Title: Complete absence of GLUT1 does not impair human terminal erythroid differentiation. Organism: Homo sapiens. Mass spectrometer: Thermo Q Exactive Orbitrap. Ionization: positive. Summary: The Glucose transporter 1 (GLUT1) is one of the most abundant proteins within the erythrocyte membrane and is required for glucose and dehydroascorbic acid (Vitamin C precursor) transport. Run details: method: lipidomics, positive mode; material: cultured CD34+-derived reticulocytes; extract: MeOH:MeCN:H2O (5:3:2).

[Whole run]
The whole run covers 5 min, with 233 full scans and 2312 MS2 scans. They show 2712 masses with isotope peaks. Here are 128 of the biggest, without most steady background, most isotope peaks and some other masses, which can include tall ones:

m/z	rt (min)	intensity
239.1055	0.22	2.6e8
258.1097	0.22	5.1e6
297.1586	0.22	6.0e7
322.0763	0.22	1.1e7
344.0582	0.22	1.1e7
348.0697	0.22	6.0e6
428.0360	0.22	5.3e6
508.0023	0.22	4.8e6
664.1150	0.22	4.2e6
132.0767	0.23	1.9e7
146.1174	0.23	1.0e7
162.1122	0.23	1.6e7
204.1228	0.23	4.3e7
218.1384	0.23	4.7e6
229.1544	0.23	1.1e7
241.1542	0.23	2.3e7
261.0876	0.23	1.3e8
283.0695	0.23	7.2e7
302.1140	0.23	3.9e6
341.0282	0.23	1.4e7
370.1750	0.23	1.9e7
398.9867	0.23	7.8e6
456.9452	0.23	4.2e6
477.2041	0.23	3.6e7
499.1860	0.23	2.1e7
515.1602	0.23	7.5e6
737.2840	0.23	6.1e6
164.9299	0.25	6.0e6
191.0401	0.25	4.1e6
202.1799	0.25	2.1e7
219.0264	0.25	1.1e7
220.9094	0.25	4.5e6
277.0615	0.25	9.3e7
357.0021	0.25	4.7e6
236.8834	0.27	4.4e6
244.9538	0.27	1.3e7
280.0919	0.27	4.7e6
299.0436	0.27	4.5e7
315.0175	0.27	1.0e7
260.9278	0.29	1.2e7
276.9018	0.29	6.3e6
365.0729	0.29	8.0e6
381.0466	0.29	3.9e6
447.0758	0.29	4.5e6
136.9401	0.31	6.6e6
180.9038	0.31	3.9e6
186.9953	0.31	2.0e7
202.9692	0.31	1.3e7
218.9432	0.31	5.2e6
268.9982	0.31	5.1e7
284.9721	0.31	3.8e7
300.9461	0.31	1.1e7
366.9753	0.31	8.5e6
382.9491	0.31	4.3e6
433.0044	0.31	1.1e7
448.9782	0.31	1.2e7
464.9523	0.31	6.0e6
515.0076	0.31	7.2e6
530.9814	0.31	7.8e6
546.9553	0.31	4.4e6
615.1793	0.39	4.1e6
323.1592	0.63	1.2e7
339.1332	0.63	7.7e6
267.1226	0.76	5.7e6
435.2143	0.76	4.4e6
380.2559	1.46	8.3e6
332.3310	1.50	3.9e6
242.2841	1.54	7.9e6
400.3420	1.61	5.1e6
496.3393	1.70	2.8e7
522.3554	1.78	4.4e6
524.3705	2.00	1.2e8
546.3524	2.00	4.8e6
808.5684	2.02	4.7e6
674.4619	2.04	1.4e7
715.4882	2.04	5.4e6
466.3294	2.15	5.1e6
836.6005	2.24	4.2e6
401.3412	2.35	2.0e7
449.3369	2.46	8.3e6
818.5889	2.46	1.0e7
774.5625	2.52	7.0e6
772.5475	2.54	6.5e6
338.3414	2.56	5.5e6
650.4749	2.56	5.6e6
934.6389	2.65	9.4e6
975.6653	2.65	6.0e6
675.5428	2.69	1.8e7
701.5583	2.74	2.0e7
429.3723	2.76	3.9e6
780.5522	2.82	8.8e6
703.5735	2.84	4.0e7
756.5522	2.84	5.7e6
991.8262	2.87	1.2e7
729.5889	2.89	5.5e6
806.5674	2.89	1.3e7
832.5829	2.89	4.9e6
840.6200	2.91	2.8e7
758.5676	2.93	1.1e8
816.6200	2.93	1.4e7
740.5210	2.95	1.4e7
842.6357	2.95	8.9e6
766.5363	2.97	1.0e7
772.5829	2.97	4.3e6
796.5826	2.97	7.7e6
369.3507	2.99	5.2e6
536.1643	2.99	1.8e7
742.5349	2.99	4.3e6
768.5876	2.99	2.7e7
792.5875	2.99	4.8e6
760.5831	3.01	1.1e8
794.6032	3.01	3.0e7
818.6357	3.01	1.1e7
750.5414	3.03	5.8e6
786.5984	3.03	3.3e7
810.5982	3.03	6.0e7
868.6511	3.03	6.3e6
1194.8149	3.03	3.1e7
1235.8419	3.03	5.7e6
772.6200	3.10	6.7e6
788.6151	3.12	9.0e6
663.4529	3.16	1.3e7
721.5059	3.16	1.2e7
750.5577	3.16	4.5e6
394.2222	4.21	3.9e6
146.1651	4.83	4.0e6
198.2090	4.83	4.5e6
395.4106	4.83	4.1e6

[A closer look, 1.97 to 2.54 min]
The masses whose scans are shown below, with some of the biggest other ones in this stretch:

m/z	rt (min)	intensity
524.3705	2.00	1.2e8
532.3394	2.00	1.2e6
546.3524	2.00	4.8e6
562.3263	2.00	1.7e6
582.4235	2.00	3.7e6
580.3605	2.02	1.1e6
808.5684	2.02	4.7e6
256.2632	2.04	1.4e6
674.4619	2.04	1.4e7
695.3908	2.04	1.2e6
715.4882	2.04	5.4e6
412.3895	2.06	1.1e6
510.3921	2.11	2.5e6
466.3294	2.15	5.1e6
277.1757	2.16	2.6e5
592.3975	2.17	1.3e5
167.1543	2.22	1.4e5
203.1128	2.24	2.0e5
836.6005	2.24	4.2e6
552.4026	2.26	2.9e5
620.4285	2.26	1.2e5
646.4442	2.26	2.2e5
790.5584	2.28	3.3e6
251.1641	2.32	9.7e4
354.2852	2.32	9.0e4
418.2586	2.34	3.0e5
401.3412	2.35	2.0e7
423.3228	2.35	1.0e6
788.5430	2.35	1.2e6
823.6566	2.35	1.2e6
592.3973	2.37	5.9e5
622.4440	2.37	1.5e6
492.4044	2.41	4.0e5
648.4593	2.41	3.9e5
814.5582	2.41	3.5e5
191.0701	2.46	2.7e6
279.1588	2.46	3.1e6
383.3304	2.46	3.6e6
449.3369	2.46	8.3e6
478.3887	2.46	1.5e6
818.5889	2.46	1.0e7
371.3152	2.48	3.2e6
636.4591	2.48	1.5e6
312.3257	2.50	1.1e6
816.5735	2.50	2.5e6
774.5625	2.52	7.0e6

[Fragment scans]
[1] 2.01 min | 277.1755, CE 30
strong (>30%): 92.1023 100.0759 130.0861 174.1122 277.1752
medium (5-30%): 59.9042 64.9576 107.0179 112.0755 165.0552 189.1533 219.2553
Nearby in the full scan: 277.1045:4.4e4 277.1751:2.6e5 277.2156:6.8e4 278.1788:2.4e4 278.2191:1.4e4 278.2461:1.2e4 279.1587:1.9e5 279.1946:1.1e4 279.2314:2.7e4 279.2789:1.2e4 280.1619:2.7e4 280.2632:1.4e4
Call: Tentative composition C12H25N2O5+. (p = 0.81).
Peak formulas, by exact mass:
m/z 277.1752 precursor
m/z 174.1122 C8H16NO3+
m/z 130.0861 C6H12NO2+
m/z 112.0755 C6H10NO+
m/z 100.0759 C5H10NO+

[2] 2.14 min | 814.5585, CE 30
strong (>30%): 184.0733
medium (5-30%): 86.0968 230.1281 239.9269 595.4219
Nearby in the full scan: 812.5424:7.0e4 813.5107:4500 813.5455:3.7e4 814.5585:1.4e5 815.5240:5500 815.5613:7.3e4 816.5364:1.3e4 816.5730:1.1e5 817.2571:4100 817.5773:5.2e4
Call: Tentative composition C44H81NO10P+. (p = 0.89). Class: Glycerophospholipids.
Chance of each structure:
p-isopgf2-pc, CCCCCCCCCCCCCCCC(=O)OCC(COP(=O)([O-])OCC[N+](C)(C)C)OC(=O)CCCC=CCC1C(O)CC(O)C1C=CC(O)CCCCC as [M+H-H2O]+ 27%
CCCCCCCCCCCCCCC=COCC(COP(=O)([O-])OCC[N+](C)(C)C)OC(=O)CCCC=CCC1C(O)CC(=O)C1C=CC(O)CCCCC as [M+H]+ 5%
CCC=CCC(O)C=CC1C2CC(OO2)C1CC=CCCCC(=O)OC(COCCCCCCCCCCCCCCCC)COP(=O)([O-])OCC[N+](C)(C)C as [M+H]+ 4%
none of these 64%
Peak formulas, by exact mass:
m/z 184.0733 C5H15NO4P+
m/z 86.0968 C5H12N+

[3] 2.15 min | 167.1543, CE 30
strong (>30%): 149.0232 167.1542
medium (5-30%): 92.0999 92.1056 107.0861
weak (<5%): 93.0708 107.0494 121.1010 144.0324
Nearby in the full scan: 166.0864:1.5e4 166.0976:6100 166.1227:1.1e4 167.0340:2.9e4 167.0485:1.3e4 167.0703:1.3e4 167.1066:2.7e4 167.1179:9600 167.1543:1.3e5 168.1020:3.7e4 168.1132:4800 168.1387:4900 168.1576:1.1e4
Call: Tentative composition C10H19N2+. This spectrum alone may not be enough to confirm it.

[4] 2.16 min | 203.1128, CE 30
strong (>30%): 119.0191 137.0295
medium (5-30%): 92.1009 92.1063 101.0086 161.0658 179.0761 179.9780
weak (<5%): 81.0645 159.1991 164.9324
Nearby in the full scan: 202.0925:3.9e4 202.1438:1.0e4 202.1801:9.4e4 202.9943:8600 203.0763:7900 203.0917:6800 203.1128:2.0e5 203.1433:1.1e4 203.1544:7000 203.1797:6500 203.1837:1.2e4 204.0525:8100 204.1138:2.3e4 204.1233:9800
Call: Reads as magnesium adduct ion (MgC8H19O4+). (p = 0.80)

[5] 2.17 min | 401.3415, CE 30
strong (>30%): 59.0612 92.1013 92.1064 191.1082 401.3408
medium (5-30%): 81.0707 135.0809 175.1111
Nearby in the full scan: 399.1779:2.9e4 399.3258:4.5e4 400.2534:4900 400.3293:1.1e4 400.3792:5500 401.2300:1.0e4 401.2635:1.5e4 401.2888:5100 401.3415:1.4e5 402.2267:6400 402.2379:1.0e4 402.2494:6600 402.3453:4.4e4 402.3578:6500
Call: Ion formula C27H45O2+; adduct and structure open. This scan alone may not settle the call.

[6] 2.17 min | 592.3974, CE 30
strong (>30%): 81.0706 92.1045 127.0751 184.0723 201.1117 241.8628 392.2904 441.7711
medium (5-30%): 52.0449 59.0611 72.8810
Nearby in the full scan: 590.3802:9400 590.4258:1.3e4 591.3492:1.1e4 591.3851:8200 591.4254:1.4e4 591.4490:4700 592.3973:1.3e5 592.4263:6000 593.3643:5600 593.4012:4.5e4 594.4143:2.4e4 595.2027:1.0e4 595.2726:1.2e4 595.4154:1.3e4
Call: Probably PC 22:1, C30H59NO8P, as [M]+.

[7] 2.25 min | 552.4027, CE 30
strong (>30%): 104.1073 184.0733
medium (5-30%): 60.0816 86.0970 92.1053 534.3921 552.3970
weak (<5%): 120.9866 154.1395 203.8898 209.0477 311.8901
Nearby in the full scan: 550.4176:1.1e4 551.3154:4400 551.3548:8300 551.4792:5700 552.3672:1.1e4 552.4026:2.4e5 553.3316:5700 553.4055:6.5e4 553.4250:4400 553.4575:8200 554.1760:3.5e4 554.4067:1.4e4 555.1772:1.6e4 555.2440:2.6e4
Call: [M+H]+ of LPC 20:0, C28H58NO7P (rule-based lipid annotation).
Peak formulas, by exact mass:
m/z 534.3921 C28H57NO6P+ loss of H2O
m/z 184.0733 C5H15NO4P+
m/z 104.1073 C5H14NO+
m/z 86.0970 C5H12N+
m/z 60.0816 C3H10N+

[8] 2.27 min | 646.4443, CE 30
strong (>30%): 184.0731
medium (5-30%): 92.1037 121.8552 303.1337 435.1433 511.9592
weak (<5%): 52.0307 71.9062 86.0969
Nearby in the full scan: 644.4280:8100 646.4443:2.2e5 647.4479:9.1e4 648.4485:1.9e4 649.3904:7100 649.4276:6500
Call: [M+H]+ of PC 26:2, C34H64NO8P (rule-based lipid annotation).
Peak formulas, by exact mass:
m/z 184.0731 C5H15NO4P+
m/z 86.0969 C5H12N+

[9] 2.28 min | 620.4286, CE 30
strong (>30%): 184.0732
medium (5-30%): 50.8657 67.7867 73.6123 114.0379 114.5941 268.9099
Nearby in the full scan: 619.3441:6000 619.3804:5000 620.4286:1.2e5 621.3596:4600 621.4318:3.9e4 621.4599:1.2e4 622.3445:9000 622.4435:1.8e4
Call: Ion C32H63NO8P+, likely [M+H]+ of C32H62NO8P; structure open. (p = 0.81). Class: Glycerophospholipids.
Peak formulas, by exact mass:
m/z 184.0732 C5H15NO4P+

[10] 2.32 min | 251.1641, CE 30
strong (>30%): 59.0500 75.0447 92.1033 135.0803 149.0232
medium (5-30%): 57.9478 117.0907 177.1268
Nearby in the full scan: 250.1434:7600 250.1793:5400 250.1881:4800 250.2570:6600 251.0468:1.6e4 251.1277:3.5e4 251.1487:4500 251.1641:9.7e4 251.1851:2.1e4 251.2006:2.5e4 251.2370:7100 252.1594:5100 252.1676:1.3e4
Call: Ion formula C15H23O3+; adduct and structure open. (p = 0.99).
Peak formulas, by exact mass:
m/z 135.0803 C9H11O+
m/z 117.0907 C6H13O2+
m/z 75.0447 C3H7O2+
m/z 59.0500 C3H7O+

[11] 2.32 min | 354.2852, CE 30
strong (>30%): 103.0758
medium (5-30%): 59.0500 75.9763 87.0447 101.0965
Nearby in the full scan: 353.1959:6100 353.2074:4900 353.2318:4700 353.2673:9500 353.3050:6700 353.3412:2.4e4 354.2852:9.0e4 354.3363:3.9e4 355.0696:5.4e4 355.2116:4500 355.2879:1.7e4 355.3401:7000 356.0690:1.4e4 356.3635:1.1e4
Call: Ion C17H40NO6+, likely [M+NH4]+ of C17H36O6; structure open. (p = 0.93). Class: Organooxygen compounds.
Chance of each structure for C17H36O6 [M+NH4]+:
CCCCOCCOCCOCOCCOCCOCCCC 27%
none of these 73%
Peak formulas, by exact mass:
m/z 103.0758 C5H11O2+
m/z 101.0965 C6H13O+
m/z 87.0447 C4H7O2+
m/z 59.0500 C3H7O+

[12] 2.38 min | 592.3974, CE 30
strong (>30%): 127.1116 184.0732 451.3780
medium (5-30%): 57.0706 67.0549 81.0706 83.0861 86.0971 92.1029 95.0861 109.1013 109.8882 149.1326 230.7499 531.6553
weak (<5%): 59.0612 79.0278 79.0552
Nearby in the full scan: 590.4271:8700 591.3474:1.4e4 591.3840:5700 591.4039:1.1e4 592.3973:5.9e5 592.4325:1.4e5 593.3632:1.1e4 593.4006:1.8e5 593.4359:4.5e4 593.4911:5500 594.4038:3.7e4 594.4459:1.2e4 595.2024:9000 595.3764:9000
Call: Ion formula C30H59NO8P+; adduct and structure open. (p = 1.00). Class: Glycerophospholipids.
Peak formulas, by exact mass:
m/z 451.3780 C28H51O4+
m/z 184.0732 C5H15NO4P+
m/z 149.1326 C11H17+
m/z 127.1116 C8H15O+
m/z 109.1013 C8H13+
m/z 95.0861 C7H11+
m/z 86.0971 C5H12N+
m/z 83.0861 C6H11+
m/z 81.0706 C6H9+
m/z 79.0552 C6H7+
m/z 67.0549 C5H7+
m/z 57.0706 C4H9+

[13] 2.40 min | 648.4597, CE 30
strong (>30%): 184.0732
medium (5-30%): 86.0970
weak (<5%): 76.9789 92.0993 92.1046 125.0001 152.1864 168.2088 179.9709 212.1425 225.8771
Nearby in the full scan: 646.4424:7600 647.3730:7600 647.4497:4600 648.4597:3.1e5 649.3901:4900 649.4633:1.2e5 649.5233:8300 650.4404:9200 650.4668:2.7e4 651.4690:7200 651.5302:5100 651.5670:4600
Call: Level 3: PC 26:1 | C34H66NO8P | [M+H]+.
Peak formulas, by exact mass:
m/z 184.0732 C5H15NO4P+
m/z 86.0970 C5H12N+

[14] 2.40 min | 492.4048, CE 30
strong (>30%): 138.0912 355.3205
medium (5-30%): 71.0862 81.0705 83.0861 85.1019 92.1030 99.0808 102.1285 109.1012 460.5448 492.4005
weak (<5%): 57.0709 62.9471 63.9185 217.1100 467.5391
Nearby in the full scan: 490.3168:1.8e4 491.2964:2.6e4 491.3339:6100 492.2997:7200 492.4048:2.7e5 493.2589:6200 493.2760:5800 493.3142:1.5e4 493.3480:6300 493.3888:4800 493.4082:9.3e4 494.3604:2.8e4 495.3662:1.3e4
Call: Tentative composition C30H54NO4+. (p = 0.54).
Peak formulas, by exact mass:
m/z 492.4005 precursor
m/z 355.3205 C22H43O3+
m/z 138.0912 C8H12NO+
m/z 109.1012 C8H13+
m/z 102.1285 C6H16N+
m/z 99.0808 C6H11O+
m/z 85.1019 C6H13+
m/z 83.0861 C6H11+
m/z 81.0705 C6H9+
m/z 71.0862 C5H11+
m/z 57.0709 C4H9+

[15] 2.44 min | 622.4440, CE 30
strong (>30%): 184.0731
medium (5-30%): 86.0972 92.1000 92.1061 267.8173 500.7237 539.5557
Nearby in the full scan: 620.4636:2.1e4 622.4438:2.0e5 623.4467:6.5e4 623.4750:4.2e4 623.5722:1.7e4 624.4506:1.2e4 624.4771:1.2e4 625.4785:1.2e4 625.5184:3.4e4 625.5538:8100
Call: phosphatidylcholine; PC 24:0; C32H64NO8P; [M+H]+.
Peak formulas, by exact mass:
m/z 184.0731 C5H15NO4P+
m/z 86.0972 C5H12N+

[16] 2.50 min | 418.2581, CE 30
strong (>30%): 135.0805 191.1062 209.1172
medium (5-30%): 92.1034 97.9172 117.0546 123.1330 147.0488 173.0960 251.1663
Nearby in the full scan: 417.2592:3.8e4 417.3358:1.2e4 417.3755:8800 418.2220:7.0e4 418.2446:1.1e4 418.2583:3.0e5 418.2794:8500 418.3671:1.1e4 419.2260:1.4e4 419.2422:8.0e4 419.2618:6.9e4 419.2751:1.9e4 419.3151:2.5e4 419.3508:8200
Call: Ion formula C24H36NO5+; adduct and structure open. This ion alone may not settle the call. (p = 0.90).
Peak formulas, by exact mass:
m/z 209.1172 C12H17O3+
m/z 191.1062 C12H15O2+
m/z 173.0960 C12H13O+
m/z 135.0805 C9H11O+
m/z 117.0546 C5H9O3+

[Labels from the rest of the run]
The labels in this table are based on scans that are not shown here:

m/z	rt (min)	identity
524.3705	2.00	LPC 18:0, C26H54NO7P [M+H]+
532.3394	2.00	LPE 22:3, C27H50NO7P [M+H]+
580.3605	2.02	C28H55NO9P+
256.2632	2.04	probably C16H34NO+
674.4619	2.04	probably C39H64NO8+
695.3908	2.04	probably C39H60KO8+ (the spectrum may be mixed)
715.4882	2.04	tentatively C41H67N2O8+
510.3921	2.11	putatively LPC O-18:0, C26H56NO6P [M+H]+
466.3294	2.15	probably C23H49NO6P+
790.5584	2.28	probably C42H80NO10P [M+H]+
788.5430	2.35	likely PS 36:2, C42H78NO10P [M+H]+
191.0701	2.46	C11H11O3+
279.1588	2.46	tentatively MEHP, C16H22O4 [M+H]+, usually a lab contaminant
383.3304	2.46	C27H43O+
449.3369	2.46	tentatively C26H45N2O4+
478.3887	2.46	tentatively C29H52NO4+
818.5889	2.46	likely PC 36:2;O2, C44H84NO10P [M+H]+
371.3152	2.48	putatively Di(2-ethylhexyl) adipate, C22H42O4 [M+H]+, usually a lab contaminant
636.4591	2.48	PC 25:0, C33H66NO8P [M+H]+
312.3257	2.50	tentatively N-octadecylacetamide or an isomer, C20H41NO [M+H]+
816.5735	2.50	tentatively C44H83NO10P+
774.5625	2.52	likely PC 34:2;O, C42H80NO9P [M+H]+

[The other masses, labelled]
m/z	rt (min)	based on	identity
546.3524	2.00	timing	probably [M+Na]+ of the molecule that gives 524.3705 (LPC 18:0)
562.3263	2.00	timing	probably [M+K]+ of the molecule that gives 524.3705 (LPC 18:0)
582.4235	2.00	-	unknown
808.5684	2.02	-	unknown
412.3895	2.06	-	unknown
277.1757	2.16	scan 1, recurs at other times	tentatively C12H25N2O5+ (perhaps background, or a peak's tail)
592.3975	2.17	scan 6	likely PC 22:1, C30H59NO8P [M]+
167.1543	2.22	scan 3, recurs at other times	tentatively C10H19N2+ (perhaps background, or a peak's tail)
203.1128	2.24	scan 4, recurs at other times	probably a magnesium adduct ion (perhaps background, or a peak's tail)
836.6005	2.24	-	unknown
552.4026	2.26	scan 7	LPC 20:0, C28H58NO7P [M+H]+
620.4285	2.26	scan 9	probably C32H62NO8P [M+H]+
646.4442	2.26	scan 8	PC 26:2, C34H64NO8P [M+H]+
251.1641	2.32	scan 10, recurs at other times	C15H23O3+ (perhaps background, or a peak's tail)
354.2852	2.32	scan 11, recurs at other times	probably C17H36O6 [M+NH4]+ (perhaps background, or a peak's tail)
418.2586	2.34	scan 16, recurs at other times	probably C24H36NO5+ (perhaps background, or a peak's tail)
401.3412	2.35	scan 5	probably C27H45O2+, which with 423.3228 and 823.6566 fits [M+H]+ of C27H44O2
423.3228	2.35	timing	probably [M+Na]+ of the molecule that gives 401.3412 (C27H44O2)
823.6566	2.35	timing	probably [2M+Na]+ of the molecule that gives 401.3412 (C27H44O2)
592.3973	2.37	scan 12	C30H59NO8P+
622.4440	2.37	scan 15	PC 24:0, C32H64NO8P [M+H]+
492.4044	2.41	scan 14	tentatively C30H54NO4+
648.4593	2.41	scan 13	PC 26:1, C34H66NO8P [M+H]+
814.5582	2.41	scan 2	tentatively C44H81NO10P+

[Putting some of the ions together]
- At 2.00 min, 3 masses probably come from one molecule, LPC 18:0 (C26H54NO7P): 524.3705 [M+H]+, 546.3524 [M+Na]+ and 562.3263 [M+K]+.
- At 2.35 min, 3 masses probably come from one molecule, C27H44O2: 401.3412 [M+H]+, 423.3228 [M+Na]+ and 823.6566 [2M+Na]+.